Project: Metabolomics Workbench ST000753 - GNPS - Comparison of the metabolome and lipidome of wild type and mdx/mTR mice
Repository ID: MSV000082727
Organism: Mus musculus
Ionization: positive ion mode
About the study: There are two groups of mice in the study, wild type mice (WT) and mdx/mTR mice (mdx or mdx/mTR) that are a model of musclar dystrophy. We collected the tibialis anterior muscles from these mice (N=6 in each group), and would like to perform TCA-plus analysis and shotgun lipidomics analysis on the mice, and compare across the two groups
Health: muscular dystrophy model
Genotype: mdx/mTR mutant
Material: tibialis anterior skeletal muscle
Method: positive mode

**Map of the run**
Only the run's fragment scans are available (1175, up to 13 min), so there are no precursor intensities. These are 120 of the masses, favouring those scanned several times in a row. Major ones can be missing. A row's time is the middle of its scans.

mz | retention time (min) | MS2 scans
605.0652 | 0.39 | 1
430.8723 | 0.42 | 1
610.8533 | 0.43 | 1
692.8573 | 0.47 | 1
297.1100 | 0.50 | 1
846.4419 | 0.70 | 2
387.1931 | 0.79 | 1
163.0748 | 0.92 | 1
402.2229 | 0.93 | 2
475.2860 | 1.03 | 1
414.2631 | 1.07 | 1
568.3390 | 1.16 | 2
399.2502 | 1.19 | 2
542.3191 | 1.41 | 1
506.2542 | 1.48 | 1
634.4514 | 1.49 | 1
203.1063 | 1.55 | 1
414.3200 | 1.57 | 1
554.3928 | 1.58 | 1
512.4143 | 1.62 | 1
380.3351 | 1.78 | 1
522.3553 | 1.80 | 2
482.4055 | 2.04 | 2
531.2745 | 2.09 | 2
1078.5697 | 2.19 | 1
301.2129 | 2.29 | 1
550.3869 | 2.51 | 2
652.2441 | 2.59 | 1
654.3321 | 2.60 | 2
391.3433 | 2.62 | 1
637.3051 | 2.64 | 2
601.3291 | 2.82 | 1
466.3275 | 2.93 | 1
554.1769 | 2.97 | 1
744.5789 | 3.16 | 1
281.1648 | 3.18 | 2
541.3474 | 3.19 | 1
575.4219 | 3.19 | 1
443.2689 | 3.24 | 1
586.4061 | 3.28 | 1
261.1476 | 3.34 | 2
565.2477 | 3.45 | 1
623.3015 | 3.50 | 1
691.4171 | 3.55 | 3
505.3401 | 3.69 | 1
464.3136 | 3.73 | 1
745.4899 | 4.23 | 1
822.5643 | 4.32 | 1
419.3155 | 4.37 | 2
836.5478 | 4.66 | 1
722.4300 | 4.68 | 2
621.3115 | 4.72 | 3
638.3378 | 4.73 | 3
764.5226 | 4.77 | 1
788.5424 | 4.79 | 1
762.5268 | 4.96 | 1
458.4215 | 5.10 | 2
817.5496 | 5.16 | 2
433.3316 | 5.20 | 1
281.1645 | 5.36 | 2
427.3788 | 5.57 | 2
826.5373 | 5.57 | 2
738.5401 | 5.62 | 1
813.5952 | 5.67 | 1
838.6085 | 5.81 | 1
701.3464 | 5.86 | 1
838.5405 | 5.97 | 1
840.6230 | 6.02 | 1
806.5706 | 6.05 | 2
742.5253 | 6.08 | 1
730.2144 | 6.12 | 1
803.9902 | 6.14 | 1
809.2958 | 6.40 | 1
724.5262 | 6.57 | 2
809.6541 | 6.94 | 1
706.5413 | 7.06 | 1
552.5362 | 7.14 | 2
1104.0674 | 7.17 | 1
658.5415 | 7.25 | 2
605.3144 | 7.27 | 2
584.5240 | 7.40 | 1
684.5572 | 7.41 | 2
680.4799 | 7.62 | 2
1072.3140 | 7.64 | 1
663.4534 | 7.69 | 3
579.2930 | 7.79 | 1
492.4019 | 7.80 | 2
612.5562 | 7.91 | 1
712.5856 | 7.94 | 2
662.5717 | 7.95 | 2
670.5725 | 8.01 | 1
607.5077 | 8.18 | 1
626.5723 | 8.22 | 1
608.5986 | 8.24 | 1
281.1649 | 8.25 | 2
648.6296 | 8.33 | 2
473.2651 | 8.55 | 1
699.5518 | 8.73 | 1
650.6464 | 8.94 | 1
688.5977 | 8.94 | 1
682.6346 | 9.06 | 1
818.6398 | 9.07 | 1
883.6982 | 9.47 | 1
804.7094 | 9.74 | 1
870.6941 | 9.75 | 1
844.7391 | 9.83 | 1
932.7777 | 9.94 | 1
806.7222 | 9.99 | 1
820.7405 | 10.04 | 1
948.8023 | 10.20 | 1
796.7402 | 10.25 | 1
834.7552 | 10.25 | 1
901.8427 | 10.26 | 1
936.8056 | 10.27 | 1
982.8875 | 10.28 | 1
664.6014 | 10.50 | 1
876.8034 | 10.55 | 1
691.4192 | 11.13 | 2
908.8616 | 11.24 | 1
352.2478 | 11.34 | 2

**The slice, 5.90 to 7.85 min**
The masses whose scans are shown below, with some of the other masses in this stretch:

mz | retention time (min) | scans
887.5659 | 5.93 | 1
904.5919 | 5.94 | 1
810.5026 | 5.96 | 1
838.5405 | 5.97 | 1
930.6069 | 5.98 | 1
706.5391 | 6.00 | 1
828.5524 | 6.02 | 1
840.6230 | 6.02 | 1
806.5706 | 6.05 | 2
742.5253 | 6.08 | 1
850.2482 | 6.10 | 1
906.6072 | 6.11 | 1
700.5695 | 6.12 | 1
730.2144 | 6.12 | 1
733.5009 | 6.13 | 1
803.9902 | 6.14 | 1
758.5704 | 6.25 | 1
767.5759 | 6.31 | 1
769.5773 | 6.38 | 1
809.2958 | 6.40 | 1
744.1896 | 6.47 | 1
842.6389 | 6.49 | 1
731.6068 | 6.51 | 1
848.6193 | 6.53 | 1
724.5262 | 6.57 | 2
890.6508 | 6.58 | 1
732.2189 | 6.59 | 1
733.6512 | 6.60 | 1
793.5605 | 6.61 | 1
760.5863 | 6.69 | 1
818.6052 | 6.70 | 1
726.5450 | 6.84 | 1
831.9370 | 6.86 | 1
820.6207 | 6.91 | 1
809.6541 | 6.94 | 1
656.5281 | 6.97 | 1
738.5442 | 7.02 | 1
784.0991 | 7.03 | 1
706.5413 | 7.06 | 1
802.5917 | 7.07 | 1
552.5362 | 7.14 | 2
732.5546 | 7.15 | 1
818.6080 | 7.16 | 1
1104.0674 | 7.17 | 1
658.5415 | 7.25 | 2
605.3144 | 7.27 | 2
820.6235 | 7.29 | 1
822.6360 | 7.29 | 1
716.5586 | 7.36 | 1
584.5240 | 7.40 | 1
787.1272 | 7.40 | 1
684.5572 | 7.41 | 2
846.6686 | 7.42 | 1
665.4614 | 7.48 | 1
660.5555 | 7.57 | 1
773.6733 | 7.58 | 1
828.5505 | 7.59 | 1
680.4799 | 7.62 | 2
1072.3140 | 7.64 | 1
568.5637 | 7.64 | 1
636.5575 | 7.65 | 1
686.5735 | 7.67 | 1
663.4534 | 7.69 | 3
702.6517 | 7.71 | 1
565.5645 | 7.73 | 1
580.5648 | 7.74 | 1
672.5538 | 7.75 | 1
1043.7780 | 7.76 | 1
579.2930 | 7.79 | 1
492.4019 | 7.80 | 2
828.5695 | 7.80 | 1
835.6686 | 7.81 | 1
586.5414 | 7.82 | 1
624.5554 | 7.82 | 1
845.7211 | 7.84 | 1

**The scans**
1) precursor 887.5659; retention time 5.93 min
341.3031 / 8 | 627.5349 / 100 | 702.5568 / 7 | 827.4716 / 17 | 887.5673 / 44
Ion C47H84O13P+, likely [M+H]+ of C47H83O13P; structure open. Estimated probability 0.93. Likely class: Glycerophospholipids.
Peak formulas, by exact mass:
341.3031 C21H41O3+
627.5349 C41H71O4+
887.5673 C47H84O13P+ precursor

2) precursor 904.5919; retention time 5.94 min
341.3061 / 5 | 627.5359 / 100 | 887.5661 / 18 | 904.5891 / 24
Appears at about the same time as scan 1, and together they fit one molecule, C47H83O13P, as [M+H]+ there and [M+NH4]+ here. The ion is then C47H87NO13P+.
Peak formulas, by exact mass:
341.3061 C21H41O3+
627.5359 C41H71O4+
887.5661 C47H84O13P+
904.5891 C47H87NO13P+ precursor

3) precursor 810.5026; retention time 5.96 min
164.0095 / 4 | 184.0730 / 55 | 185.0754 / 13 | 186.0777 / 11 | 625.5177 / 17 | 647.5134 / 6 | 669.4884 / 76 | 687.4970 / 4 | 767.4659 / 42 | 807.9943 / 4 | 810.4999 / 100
Ion formula C45H74NNaO8P+; adduct and structure open. Estimated probability 0.95. Likely class: Glycerophospholipids.
Peak formulas, by exact mass:
164.0095 C2H8NNaO4P+
767.4659 C43H69NaO8P+
810.4999 C45H74NNaO8P+ precursor

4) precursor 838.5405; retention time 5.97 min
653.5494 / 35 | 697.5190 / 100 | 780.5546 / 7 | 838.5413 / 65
[M+H]+ of PE 44:11, C49H76NO8P (rule-based lipid annotation).
Peak formulas, by exact mass:
653.5494 C43H73O4+
697.5190 C47H69O4+
838.5413 C49H77NO8P+ precursor

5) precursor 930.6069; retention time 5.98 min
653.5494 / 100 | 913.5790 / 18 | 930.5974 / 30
Ion C49H89NO13P+, likely [M+NH4]+ of C49H85O13P; structure open. Estimated probability 1.00. Likely class: Glycerophospholipids.
Peak formulas, by exact mass:
913.5790 C49H86O13P+
930.5974 C49H89NO13P+ precursor

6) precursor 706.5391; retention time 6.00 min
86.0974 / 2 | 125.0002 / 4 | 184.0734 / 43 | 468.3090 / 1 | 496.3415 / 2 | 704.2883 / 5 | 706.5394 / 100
[M+H]+ of PC 30:0, C38H76NO8P (rule-based lipid annotation). Sum composition; the individual chains are not resolved.
Peak formulas, by exact mass:
125.0002 C2H6O4P+
184.0734 C5H15NO4P+
706.5394 C38H77NO8P+ precursor

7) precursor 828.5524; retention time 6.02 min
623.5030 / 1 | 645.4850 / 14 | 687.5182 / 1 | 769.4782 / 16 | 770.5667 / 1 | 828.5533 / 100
Ion C46H80NNaO8P+, likely [M+Na]+ of C46H80NO8P; structure open. Estimated probability 0.92.
Peak formulas, by exact mass:
769.4782 C43H71NaO8P+
828.5533 C46H80NNaO8P+ precursor

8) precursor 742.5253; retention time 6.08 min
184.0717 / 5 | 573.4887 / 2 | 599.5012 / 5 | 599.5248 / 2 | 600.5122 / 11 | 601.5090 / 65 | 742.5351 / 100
Ion formula probably C41H75NO8P+. What was isolated is the M+2 isotope of that ion. Estimated probability 0.73.

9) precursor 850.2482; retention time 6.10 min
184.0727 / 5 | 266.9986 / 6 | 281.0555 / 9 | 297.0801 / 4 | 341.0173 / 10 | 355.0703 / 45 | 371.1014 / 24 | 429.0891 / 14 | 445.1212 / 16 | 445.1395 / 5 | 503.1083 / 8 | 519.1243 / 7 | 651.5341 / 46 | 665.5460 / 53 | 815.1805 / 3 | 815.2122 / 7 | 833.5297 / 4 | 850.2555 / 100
Reads as siloxane background ion. This scan alone may not settle the call. Estimated probability 0.93.

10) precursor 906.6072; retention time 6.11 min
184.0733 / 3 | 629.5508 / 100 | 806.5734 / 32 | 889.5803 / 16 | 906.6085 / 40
Ion formula C47H89NO13P+; adduct and structure open. Estimated probability 1.00. Likely class: Glycerophospholipids.
Peak formulas, by exact mass:
629.5508 C41H73O4+
889.5803 C47H86O13P+
906.6085 C47H89NO13P+ precursor

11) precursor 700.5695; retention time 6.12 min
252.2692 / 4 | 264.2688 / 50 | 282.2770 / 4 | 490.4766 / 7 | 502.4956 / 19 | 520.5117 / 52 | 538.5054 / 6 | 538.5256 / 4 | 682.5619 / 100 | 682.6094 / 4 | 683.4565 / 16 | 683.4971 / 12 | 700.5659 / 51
Level 3: HexCer 18:1;O2/16:0 | C40H77NO8 | [M+H]+. Double-bond positions are not determined.
Peak formulas, by exact mass:
252.2692 C17H34N+
264.2688 C18H34N+
502.4956 C34H64NO+
520.5117 C34H66NO2+
682.5619 C40H76NO7+
700.5659 C40H78NO8+ precursor

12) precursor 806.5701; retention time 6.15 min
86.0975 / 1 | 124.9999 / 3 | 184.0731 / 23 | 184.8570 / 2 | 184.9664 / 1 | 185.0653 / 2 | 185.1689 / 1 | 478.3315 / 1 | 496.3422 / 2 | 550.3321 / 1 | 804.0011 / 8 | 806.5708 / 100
Elutes with scan 7, and together they fit one molecule, C46H80NO8P, as [M+Na]+ there and [M+H]+ here. phosphatidylcholine; PC 38:6; C46H80NO8P; [M+H]+.
Peak formulas, by exact mass:
86.0975 C5H12N+
124.9999 C2H6O4P+
184.0731 C5H15NO4P+
550.3321 C30H49NO6P+
806.5708 C46H81NO8P+ precursor

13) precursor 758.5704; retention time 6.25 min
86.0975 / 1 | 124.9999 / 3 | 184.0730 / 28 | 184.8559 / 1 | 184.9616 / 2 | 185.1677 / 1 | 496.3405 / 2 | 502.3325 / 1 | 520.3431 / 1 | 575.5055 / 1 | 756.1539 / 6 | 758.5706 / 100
Level 3: PC 34:2 | C42H80NO8P | [M+H]+.
Peak formulas, by exact mass:
86.0975 C5H12N+
124.9999 C2H6O4P+
184.0730 C5H15NO4P+
496.3405 C24H51NO7P+
758.5706 C42H81NO8P+ precursor

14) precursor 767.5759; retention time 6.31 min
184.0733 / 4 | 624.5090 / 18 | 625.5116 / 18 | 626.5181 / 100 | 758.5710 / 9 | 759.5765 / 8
Ion formula probably C44H81NO7P+. What was isolated is the M+1 isotope of that ion. Estimated probability 0.51.

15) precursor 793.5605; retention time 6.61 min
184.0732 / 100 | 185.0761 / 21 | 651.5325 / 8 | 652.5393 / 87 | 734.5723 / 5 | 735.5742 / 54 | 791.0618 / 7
Ion formula C45H79NO8P+; adduct and structure open. What was isolated is the M+1 isotope of that ion.

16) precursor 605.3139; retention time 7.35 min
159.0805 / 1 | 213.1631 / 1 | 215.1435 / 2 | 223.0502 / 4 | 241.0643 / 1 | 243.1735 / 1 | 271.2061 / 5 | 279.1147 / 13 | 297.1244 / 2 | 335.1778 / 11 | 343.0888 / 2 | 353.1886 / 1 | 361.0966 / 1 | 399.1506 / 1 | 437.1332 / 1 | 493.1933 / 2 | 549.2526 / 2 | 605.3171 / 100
[M+H]+, C33H50O6P2, CC(C)(C)c1ccc(OP2OCC3(CO2)COP(Oc2ccc(C(C)(C)C)cc2C(C)(C)C)OC3)c(C(C)(C)C)c1, Bis (2,4-di-tert-butylphenyl) pentaerythritol diphosphite [level 2].
Peak formulas, by exact mass:
159.0805 C11H11O+
213.1631 C16H21+
215.1435 C15H19O+
223.0502 C4H17O6P2+
243.1735 C17H23O+
271.2061 C19H27O+
279.1147 C15H20O3P+
335.1778 C19H28O3P+
605.3171 C33H51O6P2+ precursor

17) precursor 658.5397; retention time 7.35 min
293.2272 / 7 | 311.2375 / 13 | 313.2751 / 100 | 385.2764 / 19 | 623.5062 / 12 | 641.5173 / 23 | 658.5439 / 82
Level 3: DG 16:0_22:6 | C41H68O5 | [M+NH4]+.
Peak formulas, by exact mass:
293.2272 C22H29+
311.2375 C22H31O+
313.2751 C19H37O3+
385.2764 C25H37O3+
623.5062 C41H67O4+
641.5173 C41H69O5+
658.5439 C41H72NO5+ precursor

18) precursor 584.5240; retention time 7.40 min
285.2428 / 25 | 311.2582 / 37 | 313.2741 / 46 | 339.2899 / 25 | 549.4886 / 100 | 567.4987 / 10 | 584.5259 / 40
Level 3: DG 32:1 | C35H66O5 | [M+NH4]+.
Peak formulas, by exact mass:
285.2428 C17H33O3+
311.2582 C19H35O3+
313.2741 C19H37O3+
339.2899 C21H39O3+
549.4886 C35H65O4+
567.4987 C35H67O5+
584.5259 C35H70NO5+ precursor

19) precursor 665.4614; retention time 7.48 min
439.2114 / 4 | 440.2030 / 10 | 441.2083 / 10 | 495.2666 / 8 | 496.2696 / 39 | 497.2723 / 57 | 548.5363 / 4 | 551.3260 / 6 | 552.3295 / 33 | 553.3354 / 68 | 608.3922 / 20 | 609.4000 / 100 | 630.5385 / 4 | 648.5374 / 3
Ion formula probably C42H64O4P+. What was isolated is the M+2 isotope of that ion.

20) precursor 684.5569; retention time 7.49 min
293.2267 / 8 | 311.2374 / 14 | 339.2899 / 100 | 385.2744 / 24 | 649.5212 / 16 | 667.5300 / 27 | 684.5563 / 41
The fragments point to diacylglycerol: DG 18:1_22:6, C43H70O5, [M+NH4]+.
Peak formulas, by exact mass:
293.2267 C22H29+
311.2374 C22H31O+
339.2899 C21H39O3+
385.2744 C25H37O3+
649.5212 C43H69O4+
667.5300 C43H71O5+
684.5563 C43H74NO5+ precursor

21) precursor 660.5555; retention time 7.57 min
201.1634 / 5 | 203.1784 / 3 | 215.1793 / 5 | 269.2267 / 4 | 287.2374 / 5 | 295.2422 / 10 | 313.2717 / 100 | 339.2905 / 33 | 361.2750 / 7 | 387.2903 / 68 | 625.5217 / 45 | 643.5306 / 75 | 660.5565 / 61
DG 16:0_22:5, C41H70O5, [M+NH4]+; diacylglycerol by its class-specific fragments.
Peak formulas, by exact mass:
201.1634 C15H21+
215.1793 C16H23+
287.2374 C20H31O+
295.2422 C22H31+
339.2905 C21H39O3+
361.2750 C23H37O3+
387.2903 C25H39O3+
625.5217 C41H69O4+
643.5306 C41H71O5+
660.5565 C41H74NO5+ precursor

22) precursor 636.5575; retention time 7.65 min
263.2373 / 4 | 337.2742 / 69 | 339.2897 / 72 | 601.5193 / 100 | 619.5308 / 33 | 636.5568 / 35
Lipid: DG 18:1_18:2 (C39H70O5, [M+NH4]+).
Peak formulas, by exact mass:
263.2373 C18H31O+
337.2742 C21H37O3+
339.2897 C21H39O3+
601.5193 C39H69O4+
619.5308 C39H71O5+
636.5568 C39H74NO5+ precursor

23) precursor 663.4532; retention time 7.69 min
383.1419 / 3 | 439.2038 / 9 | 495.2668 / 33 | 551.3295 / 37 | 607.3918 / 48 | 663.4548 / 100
C42H63O4P, seen as [M+H]+. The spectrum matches Tris(2,4-di-tert-butylphenyl)phosphate, CC(C)(C)c1ccc(OP(=O)(Oc2ccc(C(C)(C)C)cc2C(C)(C)C)Oc2ccc(C(C)(C)C)cc2C(C)(C)C)c(C(C)(C)C)c1 (MSI level 2). Class: Organic phosphoric acids and derivatives.
Peak formulas, by exact mass:
383.1419 C22H24O4P+
439.2038 C26H32O4P+
495.2668 C30H40O4P+
551.3295 C34H48O4P+
607.3918 C38H56O4P+
663.4548 C42H64O4P+ precursor

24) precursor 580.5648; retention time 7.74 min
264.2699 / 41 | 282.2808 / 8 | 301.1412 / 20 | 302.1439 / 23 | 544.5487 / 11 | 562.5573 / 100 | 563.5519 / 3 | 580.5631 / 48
Lipid: Cer 18:1;O2/19:0 (C37H73NO3, [M+H]+). Double-bond positions are not determined.
Peak formulas, by exact mass:
264.2699 C18H34N+
282.2808 C18H36NO+
544.5487 C37H70NO+
562.5573 C37H72NO2+
580.5631 C37H74NO3+ precursor

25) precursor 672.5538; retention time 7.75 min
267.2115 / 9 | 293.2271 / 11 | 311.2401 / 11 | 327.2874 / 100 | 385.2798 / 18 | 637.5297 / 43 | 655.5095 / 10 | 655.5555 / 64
Ion formula probably C42H74NO5+. This scan alone may not settle the call.

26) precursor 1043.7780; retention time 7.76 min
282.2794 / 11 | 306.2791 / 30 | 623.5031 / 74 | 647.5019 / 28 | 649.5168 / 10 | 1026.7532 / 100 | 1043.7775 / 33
Ion C61H108N2O9P+, likely [M+NH4]+ of C61H104NO9P; structure open. Estimated probability 0.72.
Peak formulas, by exact mass:
282.2794 C18H36NO+
306.2791 C20H36NO+
1026.7532 C61H105NO9P+
1043.7775 C61H108N2O9P+ precursor

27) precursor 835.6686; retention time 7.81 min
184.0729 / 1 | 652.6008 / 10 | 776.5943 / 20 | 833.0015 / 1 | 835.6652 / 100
[M+Na]+ of SM 42:2;O2, C47H93N2O6P. Estimated probability 0.99.
Peak formulas, by exact mass:
776.5943 C44H84NNaO6P+
835.6652 C47H93N2NaO6P+ precursor

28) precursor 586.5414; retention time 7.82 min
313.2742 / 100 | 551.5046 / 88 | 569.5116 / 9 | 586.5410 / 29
Fragments are those of a diacylglycerol. Mass fits DG 16:0_16:0, C35H68O5, as [M+NH4]+.
Peak formulas, by exact mass:
313.2742 C19H37O3+
551.5046 C35H67O4+
569.5116 C35H69O5+
586.5410 C35H72NO5+ precursor

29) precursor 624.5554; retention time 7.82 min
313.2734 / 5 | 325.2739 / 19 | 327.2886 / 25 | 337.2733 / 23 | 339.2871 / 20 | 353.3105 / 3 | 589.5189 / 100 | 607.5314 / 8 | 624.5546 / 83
Level 3: DG 35:2 | C38H70O5 | [M+NH4]+.
Peak formulas, by exact mass:
313.2734 C19H37O3+
325.2739 C20H37O3+
327.2886 C20H39O3+
337.2733 C21H37O3+
589.5189 C38H69O4+
607.5314 C38H71O5+
624.5546 C38H74NO5+ precursor

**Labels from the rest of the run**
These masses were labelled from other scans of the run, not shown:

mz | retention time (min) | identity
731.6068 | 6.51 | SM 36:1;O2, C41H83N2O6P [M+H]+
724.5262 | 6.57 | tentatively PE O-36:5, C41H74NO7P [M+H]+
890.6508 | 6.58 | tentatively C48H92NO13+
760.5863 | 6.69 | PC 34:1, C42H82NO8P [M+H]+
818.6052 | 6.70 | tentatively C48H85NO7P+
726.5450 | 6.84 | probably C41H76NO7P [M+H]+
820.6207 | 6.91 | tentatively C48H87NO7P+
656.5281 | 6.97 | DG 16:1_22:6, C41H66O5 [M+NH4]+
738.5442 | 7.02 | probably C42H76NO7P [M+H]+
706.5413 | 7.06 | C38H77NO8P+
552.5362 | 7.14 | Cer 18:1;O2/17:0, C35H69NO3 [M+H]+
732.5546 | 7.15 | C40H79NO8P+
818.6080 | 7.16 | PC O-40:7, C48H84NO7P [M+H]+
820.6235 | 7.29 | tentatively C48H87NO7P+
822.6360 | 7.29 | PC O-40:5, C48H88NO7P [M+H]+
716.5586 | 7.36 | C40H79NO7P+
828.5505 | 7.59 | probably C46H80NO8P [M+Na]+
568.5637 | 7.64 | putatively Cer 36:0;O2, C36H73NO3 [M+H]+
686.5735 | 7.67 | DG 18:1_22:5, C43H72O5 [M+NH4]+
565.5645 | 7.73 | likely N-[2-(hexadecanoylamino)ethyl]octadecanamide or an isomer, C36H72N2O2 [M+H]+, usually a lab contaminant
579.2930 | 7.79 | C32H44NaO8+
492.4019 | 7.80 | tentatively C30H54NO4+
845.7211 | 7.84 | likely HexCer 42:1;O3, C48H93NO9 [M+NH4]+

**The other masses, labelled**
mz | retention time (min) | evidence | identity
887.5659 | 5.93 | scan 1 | probably C47H83O13P [M+H]+
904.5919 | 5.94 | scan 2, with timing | probably [M+NH4]+ of the molecule that gives 887.5659 (C47H83O13P)
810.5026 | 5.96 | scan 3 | C45H74NNaO8P+
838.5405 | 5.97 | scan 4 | PE 44:11, C49H76NO8P [M+H]+
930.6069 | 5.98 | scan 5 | probably C49H85O13P [M+NH4]+
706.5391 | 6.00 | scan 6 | PC 30:0, C38H76NO8P [M+H]+
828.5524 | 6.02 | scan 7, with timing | probably [M+Na]+ of the molecule that gives 806.5706 (PC 38:6)
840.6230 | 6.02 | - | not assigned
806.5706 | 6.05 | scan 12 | PC 38:6, C46H80NO8P [M+H]+
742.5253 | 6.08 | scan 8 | perhaps an isotope peak of C41H75NO8P+
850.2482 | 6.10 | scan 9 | probably a siloxane background ion
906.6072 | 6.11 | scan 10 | C47H89NO13P+
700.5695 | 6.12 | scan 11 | HexCer 18:1;O2/16:0, C40H77NO8 [M+H]+
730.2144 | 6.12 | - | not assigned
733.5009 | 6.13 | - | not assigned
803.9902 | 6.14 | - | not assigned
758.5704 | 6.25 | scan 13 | PC 34:2, C42H80NO8P [M+H]+
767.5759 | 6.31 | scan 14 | perhaps an isotope peak of C44H81NO7P+
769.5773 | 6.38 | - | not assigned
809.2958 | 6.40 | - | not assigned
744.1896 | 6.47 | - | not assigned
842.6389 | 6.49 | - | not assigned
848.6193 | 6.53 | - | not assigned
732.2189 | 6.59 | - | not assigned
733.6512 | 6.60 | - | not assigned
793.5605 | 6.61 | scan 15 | perhaps an isotope peak of C45H79NO8P+
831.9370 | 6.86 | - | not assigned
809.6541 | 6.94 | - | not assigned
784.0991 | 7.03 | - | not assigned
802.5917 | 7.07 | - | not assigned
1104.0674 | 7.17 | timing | probably [2M+H]+ of the molecule that gives 552.5362 (Cer 18:1;O2/17:0)
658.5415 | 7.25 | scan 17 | DG 16:0_22:6, C41H68O5 [M+NH4]+
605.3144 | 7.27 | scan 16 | putatively Bis (2,4-di-tert-butylphenyl) pentaerythritol diphosphite, C33H50O6P2 [M+H]+, usually a lab contaminant
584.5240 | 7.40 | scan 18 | DG 32:1, C35H66O5 [M+NH4]+
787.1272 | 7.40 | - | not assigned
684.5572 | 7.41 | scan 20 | DG 18:1_22:6, C43H70O5 [M+NH4]+
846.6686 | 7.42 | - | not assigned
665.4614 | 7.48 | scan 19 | perhaps an isotope peak of C42H64O4P+
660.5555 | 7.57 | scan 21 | DG 16:0_22:5, C41H70O5 [M+NH4]+
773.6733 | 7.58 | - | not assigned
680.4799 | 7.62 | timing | probably [M+NH4]+ of the molecule that gives 663.4534 (putatively Tris(2,4-di-tert-butylphenyl)phosphate), usually a lab contaminant
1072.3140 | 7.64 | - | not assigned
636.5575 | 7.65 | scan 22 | DG 18:1_18:2, C39H70O5 [M+NH4]+
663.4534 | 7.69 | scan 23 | putatively Tris(2,4-di-tert-butylphenyl)phosphate, C42H63O4P [M+H]+, usually a lab contaminant
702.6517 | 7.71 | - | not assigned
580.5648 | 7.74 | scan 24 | Cer 18:1;O2/19:0, C37H73NO3 [M+H]+
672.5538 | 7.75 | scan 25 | tentatively C42H74NO5+
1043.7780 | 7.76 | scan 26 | probably C61H104NO9P [M+NH4]+
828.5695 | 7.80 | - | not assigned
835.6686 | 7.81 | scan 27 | SM 42:2;O2, C47H93N2O6P [M+Na]+
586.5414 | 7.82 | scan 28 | DG 16:0_16:0, C35H68O5 [M+NH4]+
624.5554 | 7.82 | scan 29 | DG 35:2, C38H70O5 [M+NH4]+

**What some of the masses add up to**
- At 5.93 min, 2 masses probably come from one molecule, C47H83O13P: 887.5659 [M+H]+ and 904.5919 [M+NH4]+.
- At 6.05 min, 2 masses probably come from one molecule, PC 38:6 (C46H80NO8P): 806.5706 [M+H]+ and 828.5524 [M+Na]+.
- At 7.14 min, 2 masses probably come from one molecule, Cer 18:1;O2/17:0 (C35H69NO3): 552.5362 [M+H]+ and 1104.0674 [2M+H]+.
- At 7.69 min, 2 masses probably come from one molecule, putatively Tris(2,4-di-tert-butylphenyl)phosphate (C42H63O4P), usually a lab contaminant: 663.4534 [M+H]+ and 680.4799 [M+NH4]+.